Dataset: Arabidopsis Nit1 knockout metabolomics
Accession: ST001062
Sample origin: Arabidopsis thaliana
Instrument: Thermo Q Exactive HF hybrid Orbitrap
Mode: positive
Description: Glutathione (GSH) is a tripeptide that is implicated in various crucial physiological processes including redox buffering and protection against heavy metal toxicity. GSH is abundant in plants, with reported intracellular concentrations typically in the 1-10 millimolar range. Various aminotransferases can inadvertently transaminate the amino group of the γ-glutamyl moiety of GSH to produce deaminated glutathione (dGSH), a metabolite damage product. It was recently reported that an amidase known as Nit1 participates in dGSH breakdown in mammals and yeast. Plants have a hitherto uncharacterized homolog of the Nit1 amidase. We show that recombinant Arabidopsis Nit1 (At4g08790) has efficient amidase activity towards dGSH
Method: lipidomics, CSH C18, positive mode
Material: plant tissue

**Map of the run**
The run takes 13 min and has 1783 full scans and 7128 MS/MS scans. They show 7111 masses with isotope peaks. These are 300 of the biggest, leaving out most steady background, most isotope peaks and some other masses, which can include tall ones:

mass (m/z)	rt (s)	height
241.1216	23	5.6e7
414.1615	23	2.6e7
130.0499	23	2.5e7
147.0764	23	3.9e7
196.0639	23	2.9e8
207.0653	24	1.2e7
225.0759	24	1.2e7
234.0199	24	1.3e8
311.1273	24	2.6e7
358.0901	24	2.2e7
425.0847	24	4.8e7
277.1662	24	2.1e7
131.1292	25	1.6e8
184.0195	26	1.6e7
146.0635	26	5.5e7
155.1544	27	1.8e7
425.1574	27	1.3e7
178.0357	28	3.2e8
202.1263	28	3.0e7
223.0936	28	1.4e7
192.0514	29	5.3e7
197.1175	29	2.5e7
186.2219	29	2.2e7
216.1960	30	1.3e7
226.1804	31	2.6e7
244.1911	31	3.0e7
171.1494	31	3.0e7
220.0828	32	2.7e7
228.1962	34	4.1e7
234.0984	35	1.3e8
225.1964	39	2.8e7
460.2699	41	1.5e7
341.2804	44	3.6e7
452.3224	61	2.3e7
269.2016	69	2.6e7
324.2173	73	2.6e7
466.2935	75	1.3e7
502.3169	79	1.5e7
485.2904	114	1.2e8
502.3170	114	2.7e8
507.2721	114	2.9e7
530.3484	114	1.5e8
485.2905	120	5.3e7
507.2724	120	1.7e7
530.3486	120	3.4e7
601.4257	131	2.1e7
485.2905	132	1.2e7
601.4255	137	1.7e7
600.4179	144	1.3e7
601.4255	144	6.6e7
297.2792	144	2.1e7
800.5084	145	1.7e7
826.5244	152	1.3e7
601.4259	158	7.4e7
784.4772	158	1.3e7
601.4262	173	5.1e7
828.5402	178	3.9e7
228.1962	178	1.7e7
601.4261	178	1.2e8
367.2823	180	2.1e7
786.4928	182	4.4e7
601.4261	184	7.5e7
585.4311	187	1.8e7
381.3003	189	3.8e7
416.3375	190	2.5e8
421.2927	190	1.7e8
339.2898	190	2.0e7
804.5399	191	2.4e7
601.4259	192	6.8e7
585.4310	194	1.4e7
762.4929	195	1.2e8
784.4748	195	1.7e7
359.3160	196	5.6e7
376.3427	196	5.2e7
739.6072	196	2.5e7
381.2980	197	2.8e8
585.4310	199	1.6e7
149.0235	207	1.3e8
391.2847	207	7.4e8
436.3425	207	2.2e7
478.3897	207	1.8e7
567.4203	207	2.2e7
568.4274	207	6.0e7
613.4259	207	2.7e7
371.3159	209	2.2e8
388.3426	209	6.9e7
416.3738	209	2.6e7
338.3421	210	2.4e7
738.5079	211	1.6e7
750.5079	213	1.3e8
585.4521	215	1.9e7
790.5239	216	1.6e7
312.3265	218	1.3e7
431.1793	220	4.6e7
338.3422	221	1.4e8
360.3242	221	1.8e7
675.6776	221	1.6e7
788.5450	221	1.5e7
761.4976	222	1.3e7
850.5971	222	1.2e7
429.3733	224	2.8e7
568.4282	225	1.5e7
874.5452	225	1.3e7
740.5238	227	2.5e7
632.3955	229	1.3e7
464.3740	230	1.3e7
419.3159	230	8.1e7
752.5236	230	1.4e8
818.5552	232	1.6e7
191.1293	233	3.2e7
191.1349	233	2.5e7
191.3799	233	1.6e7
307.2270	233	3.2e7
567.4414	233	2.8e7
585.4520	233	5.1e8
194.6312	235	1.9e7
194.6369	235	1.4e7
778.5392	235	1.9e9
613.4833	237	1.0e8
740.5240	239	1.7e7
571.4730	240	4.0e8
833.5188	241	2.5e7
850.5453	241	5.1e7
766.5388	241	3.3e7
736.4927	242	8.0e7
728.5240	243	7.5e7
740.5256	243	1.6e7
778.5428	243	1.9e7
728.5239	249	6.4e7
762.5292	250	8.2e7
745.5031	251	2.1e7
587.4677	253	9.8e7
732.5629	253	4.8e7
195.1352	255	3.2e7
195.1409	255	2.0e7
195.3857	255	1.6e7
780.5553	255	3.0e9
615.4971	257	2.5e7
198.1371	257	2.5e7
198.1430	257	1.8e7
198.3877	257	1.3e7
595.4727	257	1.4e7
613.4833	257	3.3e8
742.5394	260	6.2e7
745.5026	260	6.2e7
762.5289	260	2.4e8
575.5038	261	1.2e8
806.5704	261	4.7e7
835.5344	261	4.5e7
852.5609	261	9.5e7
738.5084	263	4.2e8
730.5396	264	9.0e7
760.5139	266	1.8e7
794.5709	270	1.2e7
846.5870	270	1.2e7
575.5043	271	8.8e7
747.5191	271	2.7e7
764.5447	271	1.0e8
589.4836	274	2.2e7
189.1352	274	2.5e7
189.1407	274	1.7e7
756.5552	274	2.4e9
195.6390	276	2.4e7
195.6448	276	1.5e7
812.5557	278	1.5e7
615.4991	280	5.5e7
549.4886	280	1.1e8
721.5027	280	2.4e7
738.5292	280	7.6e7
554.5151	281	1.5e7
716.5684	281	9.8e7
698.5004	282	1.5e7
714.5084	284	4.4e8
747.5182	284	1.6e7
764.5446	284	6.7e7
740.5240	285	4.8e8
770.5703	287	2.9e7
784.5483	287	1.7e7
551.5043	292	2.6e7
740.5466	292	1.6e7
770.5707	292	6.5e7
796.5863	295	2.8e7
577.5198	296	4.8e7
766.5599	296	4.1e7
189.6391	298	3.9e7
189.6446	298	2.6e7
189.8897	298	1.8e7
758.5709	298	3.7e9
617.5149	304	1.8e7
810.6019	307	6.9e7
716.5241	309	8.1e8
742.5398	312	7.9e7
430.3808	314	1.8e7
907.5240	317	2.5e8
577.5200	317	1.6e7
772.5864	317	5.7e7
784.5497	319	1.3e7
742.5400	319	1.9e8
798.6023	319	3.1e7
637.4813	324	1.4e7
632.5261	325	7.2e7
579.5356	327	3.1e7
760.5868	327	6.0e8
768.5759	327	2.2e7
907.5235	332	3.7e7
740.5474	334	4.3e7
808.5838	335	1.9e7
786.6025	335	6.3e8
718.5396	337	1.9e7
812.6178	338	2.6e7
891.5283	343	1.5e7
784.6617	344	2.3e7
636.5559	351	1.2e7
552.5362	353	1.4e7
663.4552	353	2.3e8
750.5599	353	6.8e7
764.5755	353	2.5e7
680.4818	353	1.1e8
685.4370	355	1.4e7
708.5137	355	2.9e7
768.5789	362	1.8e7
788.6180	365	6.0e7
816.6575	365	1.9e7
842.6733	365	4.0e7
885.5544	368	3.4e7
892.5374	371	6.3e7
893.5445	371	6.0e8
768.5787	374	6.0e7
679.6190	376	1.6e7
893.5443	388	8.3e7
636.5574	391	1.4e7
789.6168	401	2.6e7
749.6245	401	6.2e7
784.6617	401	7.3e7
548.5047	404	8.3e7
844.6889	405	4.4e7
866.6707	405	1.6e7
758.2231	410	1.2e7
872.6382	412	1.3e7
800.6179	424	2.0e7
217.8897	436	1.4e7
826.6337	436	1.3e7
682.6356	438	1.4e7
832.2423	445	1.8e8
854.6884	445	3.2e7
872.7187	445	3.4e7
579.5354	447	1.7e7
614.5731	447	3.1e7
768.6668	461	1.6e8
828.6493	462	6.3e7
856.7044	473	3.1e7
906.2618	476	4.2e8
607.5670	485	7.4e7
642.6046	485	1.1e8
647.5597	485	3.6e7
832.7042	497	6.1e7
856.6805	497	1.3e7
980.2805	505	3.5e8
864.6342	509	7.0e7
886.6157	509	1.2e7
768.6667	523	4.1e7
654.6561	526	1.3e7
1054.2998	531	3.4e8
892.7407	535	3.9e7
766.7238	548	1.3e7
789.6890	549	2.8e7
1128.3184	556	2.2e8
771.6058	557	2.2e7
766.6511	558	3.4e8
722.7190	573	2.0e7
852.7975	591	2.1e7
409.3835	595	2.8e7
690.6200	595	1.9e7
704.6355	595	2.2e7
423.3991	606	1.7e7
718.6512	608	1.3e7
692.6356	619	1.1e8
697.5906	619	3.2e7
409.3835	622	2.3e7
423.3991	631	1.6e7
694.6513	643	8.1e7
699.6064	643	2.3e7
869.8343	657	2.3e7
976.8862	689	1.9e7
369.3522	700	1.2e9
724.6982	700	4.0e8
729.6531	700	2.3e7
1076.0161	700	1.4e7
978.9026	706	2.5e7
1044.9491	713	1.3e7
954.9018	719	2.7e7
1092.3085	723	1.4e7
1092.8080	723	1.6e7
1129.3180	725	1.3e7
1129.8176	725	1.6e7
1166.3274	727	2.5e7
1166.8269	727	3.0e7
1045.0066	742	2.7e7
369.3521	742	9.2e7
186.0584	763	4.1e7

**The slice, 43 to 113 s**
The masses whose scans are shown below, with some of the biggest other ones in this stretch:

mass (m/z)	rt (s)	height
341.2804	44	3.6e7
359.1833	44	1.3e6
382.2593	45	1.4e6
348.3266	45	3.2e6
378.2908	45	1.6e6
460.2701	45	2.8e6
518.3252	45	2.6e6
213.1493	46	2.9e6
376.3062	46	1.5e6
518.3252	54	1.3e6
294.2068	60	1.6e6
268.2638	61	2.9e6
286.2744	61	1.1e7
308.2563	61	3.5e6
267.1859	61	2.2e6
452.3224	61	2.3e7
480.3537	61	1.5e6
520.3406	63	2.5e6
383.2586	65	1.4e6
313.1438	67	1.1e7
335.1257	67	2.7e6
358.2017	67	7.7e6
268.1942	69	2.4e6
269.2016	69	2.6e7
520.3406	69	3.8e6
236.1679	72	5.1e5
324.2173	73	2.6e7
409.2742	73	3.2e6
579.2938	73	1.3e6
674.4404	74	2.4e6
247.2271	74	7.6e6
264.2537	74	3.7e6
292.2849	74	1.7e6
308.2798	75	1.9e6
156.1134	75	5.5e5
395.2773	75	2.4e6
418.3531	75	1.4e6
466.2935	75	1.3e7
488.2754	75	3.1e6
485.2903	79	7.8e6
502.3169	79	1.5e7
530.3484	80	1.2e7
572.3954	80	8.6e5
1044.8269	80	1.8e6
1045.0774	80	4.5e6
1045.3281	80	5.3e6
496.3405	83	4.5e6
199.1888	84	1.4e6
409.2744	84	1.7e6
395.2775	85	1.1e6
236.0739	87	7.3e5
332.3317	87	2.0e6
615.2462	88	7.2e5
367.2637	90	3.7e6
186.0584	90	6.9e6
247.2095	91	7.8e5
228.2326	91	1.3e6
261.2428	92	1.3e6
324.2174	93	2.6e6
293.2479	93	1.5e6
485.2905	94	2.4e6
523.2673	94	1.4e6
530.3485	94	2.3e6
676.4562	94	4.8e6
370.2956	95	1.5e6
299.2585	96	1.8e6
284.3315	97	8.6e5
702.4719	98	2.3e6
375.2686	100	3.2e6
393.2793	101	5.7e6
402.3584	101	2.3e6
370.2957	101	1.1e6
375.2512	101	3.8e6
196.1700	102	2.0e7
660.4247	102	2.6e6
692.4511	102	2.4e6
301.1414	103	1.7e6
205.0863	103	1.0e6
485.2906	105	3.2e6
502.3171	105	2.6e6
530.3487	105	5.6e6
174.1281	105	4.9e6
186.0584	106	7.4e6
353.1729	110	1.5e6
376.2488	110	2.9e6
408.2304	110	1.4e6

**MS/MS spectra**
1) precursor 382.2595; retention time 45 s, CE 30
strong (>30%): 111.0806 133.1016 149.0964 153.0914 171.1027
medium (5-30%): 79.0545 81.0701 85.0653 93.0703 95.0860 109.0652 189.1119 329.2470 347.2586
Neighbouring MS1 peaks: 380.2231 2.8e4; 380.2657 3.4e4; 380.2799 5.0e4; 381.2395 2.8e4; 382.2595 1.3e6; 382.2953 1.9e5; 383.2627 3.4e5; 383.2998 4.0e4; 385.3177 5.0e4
Ion formula C21H36NO5+; adduct and structure open. Confidence 0.98.

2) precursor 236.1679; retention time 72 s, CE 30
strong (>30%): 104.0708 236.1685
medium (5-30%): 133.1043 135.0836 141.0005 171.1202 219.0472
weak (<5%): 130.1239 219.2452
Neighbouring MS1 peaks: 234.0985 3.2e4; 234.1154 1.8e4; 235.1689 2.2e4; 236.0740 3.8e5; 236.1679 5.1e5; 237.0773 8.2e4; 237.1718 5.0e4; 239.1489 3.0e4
By mass alone: 104.0708 C4H10NO2+. Ranked ion formulas (unconfirmed): C11H26NO2S+, score 0.42.

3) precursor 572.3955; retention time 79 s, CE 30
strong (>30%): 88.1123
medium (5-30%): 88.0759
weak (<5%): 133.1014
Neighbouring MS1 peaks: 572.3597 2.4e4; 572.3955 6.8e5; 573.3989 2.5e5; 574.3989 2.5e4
By mass alone: 88.1123 C5H14N+, 88.0759 C4H10NO+. Ranked ion formulas (unconfirmed): C34H54NO6+, score 0.88.

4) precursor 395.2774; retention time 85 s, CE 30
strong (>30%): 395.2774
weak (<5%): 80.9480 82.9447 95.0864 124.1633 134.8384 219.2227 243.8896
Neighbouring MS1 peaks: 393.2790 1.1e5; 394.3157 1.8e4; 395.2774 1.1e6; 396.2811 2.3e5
Ion formula C21H40NaO5+; adduct and structure open. This ion alone may not settle the call.

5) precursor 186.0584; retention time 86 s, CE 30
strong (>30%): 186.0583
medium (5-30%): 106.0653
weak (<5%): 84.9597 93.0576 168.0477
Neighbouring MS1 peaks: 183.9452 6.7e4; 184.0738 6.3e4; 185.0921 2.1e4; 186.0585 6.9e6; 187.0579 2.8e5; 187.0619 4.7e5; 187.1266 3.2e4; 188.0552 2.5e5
Losses from the precursor: H2O to 168.0477. Ion formula probably C8H12NO2S+. This spectrum alone may not be enough to confirm it. Confidence 0.82.

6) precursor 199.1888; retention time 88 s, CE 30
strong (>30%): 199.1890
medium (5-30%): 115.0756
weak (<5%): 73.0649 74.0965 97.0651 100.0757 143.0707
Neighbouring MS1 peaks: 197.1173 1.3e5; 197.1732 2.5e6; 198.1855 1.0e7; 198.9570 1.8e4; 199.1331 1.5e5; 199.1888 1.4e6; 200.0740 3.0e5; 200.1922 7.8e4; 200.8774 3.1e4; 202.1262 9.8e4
By mass alone: 74.0965 C4H12N+.

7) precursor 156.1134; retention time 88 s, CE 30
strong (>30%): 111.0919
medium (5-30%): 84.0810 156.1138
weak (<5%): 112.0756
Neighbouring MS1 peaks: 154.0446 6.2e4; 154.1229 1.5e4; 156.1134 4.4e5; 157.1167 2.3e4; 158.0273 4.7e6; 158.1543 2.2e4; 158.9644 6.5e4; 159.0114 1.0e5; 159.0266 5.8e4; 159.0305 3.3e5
Losses from the precursor: CH3NO to 111.0919. Assigned ions: 112.0756 C6H10NO+, 111.0919 C6H11N2+, 84.0810 C5H10N+. C7H14N3O+; most likely C7H13N3O as [M+H]+. No structure assigned. Confidence 0.71. Likely class: Carboxylic acids and derivatives.

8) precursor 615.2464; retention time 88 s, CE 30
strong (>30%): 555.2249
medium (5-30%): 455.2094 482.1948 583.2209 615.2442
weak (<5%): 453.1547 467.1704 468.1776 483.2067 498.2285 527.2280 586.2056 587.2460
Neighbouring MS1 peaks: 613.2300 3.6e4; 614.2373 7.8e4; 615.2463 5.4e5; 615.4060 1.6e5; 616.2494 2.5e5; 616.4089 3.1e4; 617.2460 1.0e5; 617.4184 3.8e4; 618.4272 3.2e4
Losses from the precursor: CH4O to 583.2209, C2H4O2 to 555.2249. C33H35N4O8+; most likely C33H34N4O8 as [M+H]+. No structure assigned. Confidence 0.79. Likely class: Tetrapyrroles and derivatives.

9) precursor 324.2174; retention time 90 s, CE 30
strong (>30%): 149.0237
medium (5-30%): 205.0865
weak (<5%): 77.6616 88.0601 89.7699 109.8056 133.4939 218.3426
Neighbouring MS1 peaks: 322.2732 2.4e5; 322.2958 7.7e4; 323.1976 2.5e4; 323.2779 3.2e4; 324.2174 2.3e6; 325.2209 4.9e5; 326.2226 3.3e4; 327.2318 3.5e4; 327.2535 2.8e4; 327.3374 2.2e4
Ion formula C18H30NO4+; adduct and structure open. Confidence 0.92. Likely class: Benzene and substituted derivatives.
Candidates for C18H26O4 [M+NH4]+, with the chance of each:
  Dipentyl phthalate, CCCCCOC(=O)c1ccccc1C(=O)OCCCCC: 10%
  not listed: 90%

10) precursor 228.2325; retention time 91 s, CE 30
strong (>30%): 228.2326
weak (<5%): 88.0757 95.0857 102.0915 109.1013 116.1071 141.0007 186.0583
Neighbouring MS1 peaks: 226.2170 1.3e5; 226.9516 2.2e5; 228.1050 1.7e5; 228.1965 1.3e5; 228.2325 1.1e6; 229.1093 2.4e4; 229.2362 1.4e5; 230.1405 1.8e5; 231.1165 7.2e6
Fragment formulas: 116.1071 C6H14NO+, 109.1013 C8H13+, 102.0915 C5H12NO+, 95.0857 C7H11+, 88.0757 C4H10NO+. [M+H]+ of C14H29NO; a weak lead is Tetradecanamide, CCCCCCCCCCCCCC(N)=O or something close to it. Confidence 0.61. Likely class: Fatty Acyls.

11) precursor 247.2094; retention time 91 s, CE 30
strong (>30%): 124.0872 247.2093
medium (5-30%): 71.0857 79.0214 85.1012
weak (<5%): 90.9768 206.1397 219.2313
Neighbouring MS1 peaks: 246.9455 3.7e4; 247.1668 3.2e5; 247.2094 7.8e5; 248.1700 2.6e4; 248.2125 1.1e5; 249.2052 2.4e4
By mass alone: 85.1012 C6H13+, 71.0857 C5H11+.

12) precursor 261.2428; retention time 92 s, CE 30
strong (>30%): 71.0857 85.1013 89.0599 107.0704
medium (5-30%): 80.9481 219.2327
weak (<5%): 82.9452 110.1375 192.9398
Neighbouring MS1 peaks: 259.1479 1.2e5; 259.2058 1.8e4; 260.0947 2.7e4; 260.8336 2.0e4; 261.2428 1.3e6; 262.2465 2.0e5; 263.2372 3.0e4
[M+H]+ of C15H32O3; probably 2-(2-undecoxyethoxy)ethanol, CCCCCCCCCCCOCCOCCO or a near isomer. Confidence 0.70. Likely class: Organooxygen compounds.

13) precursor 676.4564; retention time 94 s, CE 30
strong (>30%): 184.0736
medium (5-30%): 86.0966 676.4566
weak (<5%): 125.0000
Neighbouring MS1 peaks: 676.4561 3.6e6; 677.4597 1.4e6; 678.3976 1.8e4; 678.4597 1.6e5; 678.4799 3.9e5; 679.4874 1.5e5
Ion formula probably C35H67NO9P+.

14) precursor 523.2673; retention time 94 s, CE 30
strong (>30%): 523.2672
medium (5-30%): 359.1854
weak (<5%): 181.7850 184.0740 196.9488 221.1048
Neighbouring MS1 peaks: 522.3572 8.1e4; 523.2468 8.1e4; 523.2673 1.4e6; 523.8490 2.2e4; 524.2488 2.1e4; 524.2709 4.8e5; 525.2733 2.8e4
Ion formula probably C29H40NaO7+. A better scan would help confirm this. Confidence 0.75.

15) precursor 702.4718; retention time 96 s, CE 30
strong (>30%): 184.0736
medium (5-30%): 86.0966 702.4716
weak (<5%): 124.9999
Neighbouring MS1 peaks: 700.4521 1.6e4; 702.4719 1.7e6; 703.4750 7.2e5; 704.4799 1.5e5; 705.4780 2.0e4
Ion formula probably C37H69NO9P+.

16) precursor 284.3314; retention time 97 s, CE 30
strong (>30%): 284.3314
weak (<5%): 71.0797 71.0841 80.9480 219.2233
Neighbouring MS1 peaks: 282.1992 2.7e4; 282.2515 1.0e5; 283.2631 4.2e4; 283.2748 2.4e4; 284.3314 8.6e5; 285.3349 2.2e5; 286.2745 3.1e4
Ion formula probably C19H42N+.

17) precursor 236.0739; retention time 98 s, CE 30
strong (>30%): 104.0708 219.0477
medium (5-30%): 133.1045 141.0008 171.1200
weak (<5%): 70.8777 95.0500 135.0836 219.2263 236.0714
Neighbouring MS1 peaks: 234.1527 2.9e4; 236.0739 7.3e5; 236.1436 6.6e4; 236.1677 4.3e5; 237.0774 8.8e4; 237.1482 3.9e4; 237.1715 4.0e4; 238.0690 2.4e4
Losses from the precursor: NH3 to 219.0477. Ion formula probably C12H14NO2S+. This spectrum alone may not be enough to confirm it. Confidence 0.66.

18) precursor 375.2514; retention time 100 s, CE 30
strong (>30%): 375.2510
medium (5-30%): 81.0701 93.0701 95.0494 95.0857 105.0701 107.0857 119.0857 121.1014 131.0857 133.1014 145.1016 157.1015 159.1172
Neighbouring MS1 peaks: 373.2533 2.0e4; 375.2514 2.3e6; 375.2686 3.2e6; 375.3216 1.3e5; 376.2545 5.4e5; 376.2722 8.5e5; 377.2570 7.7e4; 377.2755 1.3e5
C21H36NaO4+; most likely C21H36O4 as [M+Na]+. No structure assigned. Confidence 0.85. The spectrum may be mixed.

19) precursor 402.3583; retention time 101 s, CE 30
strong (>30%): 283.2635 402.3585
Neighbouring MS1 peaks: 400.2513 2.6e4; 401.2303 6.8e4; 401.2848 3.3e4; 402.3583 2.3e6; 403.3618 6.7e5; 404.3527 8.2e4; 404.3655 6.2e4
Ion formula probably C23H48NO4+. A better scan would help confirm this. Confidence 0.74.

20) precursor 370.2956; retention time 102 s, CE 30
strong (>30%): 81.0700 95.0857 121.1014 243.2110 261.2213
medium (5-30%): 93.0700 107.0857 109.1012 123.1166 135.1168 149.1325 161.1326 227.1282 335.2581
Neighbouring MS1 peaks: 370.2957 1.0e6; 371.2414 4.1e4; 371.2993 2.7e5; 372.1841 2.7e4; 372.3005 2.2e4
Comes out with scan 18, and together they fit one molecule, C21H36O4, as [M+Na]+ there and [M+NH4]+ here. Tentative: MG 18:3 (C21H36O4, [M+NH4]+). The chain is known only by its carbons and double bonds. (monoacylglycerol)

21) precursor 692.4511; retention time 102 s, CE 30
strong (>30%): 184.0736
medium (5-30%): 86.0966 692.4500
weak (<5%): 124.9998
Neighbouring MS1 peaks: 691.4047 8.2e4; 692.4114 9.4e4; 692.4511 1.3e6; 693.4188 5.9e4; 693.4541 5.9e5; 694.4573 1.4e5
Ion formula probably C35H67NO10P+.

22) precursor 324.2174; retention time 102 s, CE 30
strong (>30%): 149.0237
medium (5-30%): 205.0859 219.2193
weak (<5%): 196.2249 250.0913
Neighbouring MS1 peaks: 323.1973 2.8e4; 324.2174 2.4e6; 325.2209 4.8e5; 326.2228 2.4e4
Ion formula C18H30NO4+; adduct and structure open. Confidence 0.98. Likely class: Benzene and substituted derivatives.
Candidates for C18H26O4 [M+NH4]+, with the chance of each:
  Dipentyl phthalate, CCCCCOC(=O)c1ccccc1C(=O)OCCCCC: 10%
  not listed: 90%

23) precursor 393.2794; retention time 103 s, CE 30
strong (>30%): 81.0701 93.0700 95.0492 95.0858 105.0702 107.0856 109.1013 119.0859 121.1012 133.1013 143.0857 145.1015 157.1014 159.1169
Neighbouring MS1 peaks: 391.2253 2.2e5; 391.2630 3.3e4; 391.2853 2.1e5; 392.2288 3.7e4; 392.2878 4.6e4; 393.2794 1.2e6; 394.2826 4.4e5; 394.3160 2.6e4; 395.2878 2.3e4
Peaks explained: 157.1014 C12H13+, 145.1015 C11H13+, 133.1013 C10H13+, 119.0859 C9H11+, 107.0856 C8H11+, 93.0700 C7H9+. Ion formula C27H37O2+; adduct and structure open. Confidence 0.90. Likely class: Prenol lipids.

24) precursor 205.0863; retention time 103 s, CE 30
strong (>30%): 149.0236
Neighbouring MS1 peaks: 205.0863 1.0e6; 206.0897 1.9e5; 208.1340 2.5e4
Losses from the precursor: C4H8 to 149.0236. Ion formula C12H13O3+; adduct and structure open. Possibly formed in the source. Confidence 0.97.

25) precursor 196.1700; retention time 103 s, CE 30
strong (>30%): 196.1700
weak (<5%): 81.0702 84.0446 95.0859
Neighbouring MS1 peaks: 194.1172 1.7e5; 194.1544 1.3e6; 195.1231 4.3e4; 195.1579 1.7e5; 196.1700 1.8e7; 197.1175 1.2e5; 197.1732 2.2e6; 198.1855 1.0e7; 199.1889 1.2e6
Assigned product ions: 95.0859 C7H11+, 84.0446 C4H6NO+. Ion formula C12H22NO+; adduct and structure open. Confidence 1.00.

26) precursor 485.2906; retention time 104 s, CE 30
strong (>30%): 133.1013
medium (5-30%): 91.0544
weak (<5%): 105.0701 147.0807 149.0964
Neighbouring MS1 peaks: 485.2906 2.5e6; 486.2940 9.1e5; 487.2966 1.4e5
Level 3: C29H40O6 | [M+H]+ | CCCc1ccc(C2OC(C(O)CO)C3OC(c4ccc(CCC)cc4)OC(CCC)C3O2)cc1 or isomer. Class: Benzenoids / Benzene and substituted derivatives.

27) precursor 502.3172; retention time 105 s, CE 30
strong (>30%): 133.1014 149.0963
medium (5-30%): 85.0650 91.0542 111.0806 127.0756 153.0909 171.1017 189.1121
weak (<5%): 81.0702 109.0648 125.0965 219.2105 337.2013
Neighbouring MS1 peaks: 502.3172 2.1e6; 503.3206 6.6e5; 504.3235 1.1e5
Appears at about the same time as scan 26, and together they fit one molecule, C29H40O6, as [M+H]+ there and [M+NH4]+ here. Assigned ions: 189.1121 C9H17O4+, 171.1017 C9H15O3+, 149.0963 C10H13O+, 133.1014 C10H13+. [M+NH4]+ of C29H40O6; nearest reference C(C)Cc1ccc(C2OC(CCC)C3OC(c4ccc(CCC)cc4)OC(C(O)CO)C3O2)cc1, or a close isomer. (Benzenoids / Benzene and substituted derivatives)

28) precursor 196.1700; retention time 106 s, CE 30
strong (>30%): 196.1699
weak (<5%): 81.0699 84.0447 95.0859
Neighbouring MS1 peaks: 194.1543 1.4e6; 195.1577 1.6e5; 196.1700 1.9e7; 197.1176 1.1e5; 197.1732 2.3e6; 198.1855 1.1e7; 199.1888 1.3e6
Ion formula C12H22NO+; adduct and structure open. Confidence 1.00.

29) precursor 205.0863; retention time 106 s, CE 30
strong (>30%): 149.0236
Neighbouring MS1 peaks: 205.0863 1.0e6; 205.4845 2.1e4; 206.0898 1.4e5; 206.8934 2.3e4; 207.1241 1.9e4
Ion formula C12H13O3+; adduct and structure open. Confidence 0.97.

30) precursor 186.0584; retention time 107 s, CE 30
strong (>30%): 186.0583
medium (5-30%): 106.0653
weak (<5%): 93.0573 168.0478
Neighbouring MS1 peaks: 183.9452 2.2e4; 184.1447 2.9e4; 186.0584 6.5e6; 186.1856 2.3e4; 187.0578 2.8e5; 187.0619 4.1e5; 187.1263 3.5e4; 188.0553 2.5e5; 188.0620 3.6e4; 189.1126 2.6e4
Losses from the precursor: H2O to 168.0478. Ion formula probably C8H12NO2S+. This spectrum alone may not be enough to confirm it. Confidence 0.81.

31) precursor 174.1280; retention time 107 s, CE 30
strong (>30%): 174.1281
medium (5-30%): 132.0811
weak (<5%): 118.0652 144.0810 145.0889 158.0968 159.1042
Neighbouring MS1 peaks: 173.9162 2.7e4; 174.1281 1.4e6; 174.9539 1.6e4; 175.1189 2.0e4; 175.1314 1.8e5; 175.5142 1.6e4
Fragments: 158.0968 C11H12N+, 144.0810 C10H10N+, 132.0811 C9H10N+, 118.0652 C8H8N+. Level 2: 2,2,4-Trimethyl-1,2-dihydroquinoline | C12H15N | [M+H]+ | CC1=CC(C)(C)Nc2ccccc21 A positional isomer or stereoisomer could give the same spectrum. Compound class: Organoheterocyclic compounds / Quinolines and derivatives.

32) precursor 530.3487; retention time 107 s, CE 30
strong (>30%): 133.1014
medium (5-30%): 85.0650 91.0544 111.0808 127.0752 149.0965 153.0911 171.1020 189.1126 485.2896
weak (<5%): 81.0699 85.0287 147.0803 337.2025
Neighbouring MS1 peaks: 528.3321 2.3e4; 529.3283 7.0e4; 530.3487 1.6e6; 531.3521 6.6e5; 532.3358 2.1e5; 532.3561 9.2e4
Assigned product ions: 189.1126 C9H17O4+, 149.0965 C10H13O+, 133.1014 C10H13+. Ion formula C31H48NO6+; adduct and structure open. Confidence 0.97. Likely class: Benzene and substituted derivatives.

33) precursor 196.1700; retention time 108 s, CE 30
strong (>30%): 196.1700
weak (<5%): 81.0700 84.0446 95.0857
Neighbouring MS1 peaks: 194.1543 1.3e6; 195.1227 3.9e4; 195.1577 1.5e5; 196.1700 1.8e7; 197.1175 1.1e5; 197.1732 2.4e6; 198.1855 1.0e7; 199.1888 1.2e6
Ion formula C12H22NO+; adduct and structure open. Confidence 1.00.

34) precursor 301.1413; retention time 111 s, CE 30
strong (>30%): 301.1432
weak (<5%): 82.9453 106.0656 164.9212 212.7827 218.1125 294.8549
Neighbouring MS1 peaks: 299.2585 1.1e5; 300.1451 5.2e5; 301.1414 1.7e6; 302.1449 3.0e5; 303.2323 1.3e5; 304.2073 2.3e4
Ion formula C16H22NaO4+; adduct and structure open. A better scan would help confirm this.

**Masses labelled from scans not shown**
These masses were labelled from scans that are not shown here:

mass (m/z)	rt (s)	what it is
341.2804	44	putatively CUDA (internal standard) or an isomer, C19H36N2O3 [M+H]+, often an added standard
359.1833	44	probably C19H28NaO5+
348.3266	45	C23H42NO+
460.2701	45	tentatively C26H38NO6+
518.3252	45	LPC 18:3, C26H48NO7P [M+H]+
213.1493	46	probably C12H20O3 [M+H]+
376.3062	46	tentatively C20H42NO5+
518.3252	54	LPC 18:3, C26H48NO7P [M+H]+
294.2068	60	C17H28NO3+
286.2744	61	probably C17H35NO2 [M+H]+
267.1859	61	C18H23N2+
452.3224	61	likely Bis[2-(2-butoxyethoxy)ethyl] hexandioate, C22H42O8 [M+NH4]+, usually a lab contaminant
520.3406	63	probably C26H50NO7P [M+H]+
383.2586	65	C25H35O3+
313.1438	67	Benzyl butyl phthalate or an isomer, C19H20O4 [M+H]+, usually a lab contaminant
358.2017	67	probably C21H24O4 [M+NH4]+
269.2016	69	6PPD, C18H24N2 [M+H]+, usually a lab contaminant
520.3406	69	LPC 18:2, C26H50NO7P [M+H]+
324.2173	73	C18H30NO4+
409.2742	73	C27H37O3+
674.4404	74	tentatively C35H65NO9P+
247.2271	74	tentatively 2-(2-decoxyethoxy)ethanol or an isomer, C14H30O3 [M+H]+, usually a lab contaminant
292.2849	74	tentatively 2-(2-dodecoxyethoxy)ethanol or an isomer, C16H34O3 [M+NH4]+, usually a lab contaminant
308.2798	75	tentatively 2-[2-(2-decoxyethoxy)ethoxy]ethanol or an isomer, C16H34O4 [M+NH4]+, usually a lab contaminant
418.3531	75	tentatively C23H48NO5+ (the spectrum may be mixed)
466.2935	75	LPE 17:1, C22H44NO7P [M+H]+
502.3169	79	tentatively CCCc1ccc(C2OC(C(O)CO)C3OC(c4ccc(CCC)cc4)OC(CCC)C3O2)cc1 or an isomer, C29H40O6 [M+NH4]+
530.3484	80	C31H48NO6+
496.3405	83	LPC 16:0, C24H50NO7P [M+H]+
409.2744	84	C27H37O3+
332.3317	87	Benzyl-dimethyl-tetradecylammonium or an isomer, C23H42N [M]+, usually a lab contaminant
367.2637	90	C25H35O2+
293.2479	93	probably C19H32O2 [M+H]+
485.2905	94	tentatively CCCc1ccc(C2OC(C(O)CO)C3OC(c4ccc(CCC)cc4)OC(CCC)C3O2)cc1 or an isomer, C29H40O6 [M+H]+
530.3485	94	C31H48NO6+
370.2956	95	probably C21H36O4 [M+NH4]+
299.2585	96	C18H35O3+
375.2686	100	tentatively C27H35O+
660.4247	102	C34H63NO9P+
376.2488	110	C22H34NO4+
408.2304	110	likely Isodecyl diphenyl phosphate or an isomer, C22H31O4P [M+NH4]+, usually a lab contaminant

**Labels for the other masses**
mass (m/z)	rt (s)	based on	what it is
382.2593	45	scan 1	C21H36NO5+
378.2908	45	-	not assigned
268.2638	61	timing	probably [M+H-H2O]+ of the molecule that gives 286.2744 (C17H35NO2)
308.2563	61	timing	probably [M+Na]+ of the molecule that gives 286.2744 (C17H35NO2)
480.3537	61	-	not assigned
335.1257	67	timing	probably [M+Na]+ of the molecule that gives 313.1438 (Benzyl butyl phthalate or an isomer), usually a lab contaminant
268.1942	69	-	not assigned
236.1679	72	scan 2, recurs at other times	not assigned (perhaps background, or a peak's tail)
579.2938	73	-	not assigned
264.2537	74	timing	probably [M+NH4]+ of the molecule that gives 247.2271 (tentatively 2-(2-decoxyethoxy)ethanol or an isomer), usually a lab contaminant
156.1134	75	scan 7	probably C7H13N3O [M+H]+
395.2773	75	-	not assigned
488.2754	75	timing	probably [M+Na]+ of the molecule that gives 466.2935 (LPE 17:1)
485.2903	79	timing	probably [M+H]+ of the molecule that gives 502.3169 (C29H40O6)
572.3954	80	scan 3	not assigned
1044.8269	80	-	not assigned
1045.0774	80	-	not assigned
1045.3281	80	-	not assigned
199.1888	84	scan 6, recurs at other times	not assigned (perhaps background, or a peak's tail)
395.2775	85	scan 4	probably C21H40NaO5+
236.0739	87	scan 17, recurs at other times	tentatively C12H14NO2S+ (perhaps background, or a peak's tail)
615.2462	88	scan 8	probably C33H34N4O8 [M+H]+
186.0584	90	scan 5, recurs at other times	tentatively C8H12NO2S+ (perhaps background, or a peak's tail)
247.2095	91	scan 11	not assigned
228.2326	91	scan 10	tentatively Tetradecanamide or an isomer, C14H29NO [M+H]+, usually a lab contaminant
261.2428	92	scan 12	likely 2-(2-undecoxyethoxy)ethanol or an isomer, C15H32O3 [M+H]+, usually a lab contaminant
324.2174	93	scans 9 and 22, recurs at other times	C18H30NO4+ (perhaps background, or a peak's tail)
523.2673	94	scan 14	tentatively C29H40NaO7+
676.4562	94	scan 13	tentatively C35H67NO9P+
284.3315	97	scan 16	tentatively C19H42N+
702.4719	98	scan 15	tentatively C37H69NO9P+
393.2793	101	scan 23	C27H37O2+
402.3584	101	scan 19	tentatively C23H48NO4+
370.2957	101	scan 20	tentatively MG 18:3 or an isomer, C21H36O4 [M+NH4]+
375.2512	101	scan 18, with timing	probably [M+Na]+ of the molecule that gives 370.2957 (tentatively MG 18:3 or an isomer)
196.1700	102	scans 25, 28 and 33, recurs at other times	C12H22NO+ (perhaps background, or a peak's tail)
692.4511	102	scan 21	tentatively C35H67NO10P+
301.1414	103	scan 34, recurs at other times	probably C16H22NaO4+ (perhaps background, or a peak's tail)
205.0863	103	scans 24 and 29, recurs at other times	C12H13O3+ (perhaps background, or a peak's tail)
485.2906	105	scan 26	tentatively CCCc1ccc(C2OC(C(O)CO)C3OC(c4ccc(CCC)cc4)OC(CCC)C3O2)cc1 or an isomer, C29H40O6 [M+H]+
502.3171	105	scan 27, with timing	probably [M+NH4]+ of the molecule that gives 485.2906 (C29H40O6)
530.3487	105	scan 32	C31H48NO6+
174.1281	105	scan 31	putatively 2,2,4-Trimethyl-1,2-dihydroquinoline, C12H15N [M+H]+, usually a lab contaminant
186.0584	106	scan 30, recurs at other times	tentatively C8H12NO2S+ (perhaps background, or a peak's tail)
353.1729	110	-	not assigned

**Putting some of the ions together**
- At 61 s, 3 masses probably come from one molecule, C17H35NO2: 286.2744 [M+H]+, 308.2563 [M+Na]+ and 268.2638 [M+H-H2O]+.
- At 67 s, 2 masses probably come from one molecule, Benzyl butyl phthalate or an isomer (C19H20O4), usually a lab contaminant: 313.1438 [M+H]+ and 335.1257 [M+Na]+.
- At 74 s, 2 masses probably come from one molecule, tentatively 2-(2-decoxyethoxy)ethanol or an isomer (C14H30O3), usually a lab contaminant: 247.2271 [M+H]+ and 264.2537 [M+NH4]+.
- At 75 s, 2 masses probably come from one molecule, LPE 17:1 (C22H44NO7P): 466.2935 [M+H]+ and 488.2754 [M+Na]+.
- At 79 s, 2 masses probably come from one molecule, tentatively CCCc1ccc(C2OC(C(O)CO)C3OC(c4ccc(CCC)cc4)OC(CCC)C3O2)cc1 or an isomer (C29H40O6): 502.3169 [M+NH4]+ and 485.2903 [M+H]+.
- At 101 s, 2 masses probably come from one molecule, tentatively MG 18:3 or an isomer (C21H36O4): 370.2957 [M+NH4]+ and 375.2512 [M+Na]+.
- At 105 s, 2 masses probably come from one molecule, tentatively CCCc1ccc(C2OC(C(O)CO)C3OC(c4ccc(CCC)cc4)OC(CCC)C3O2)cc1 or an isomer (C29H40O6): 485.2906 [M+H]+ and 502.3171 [M+NH4]+.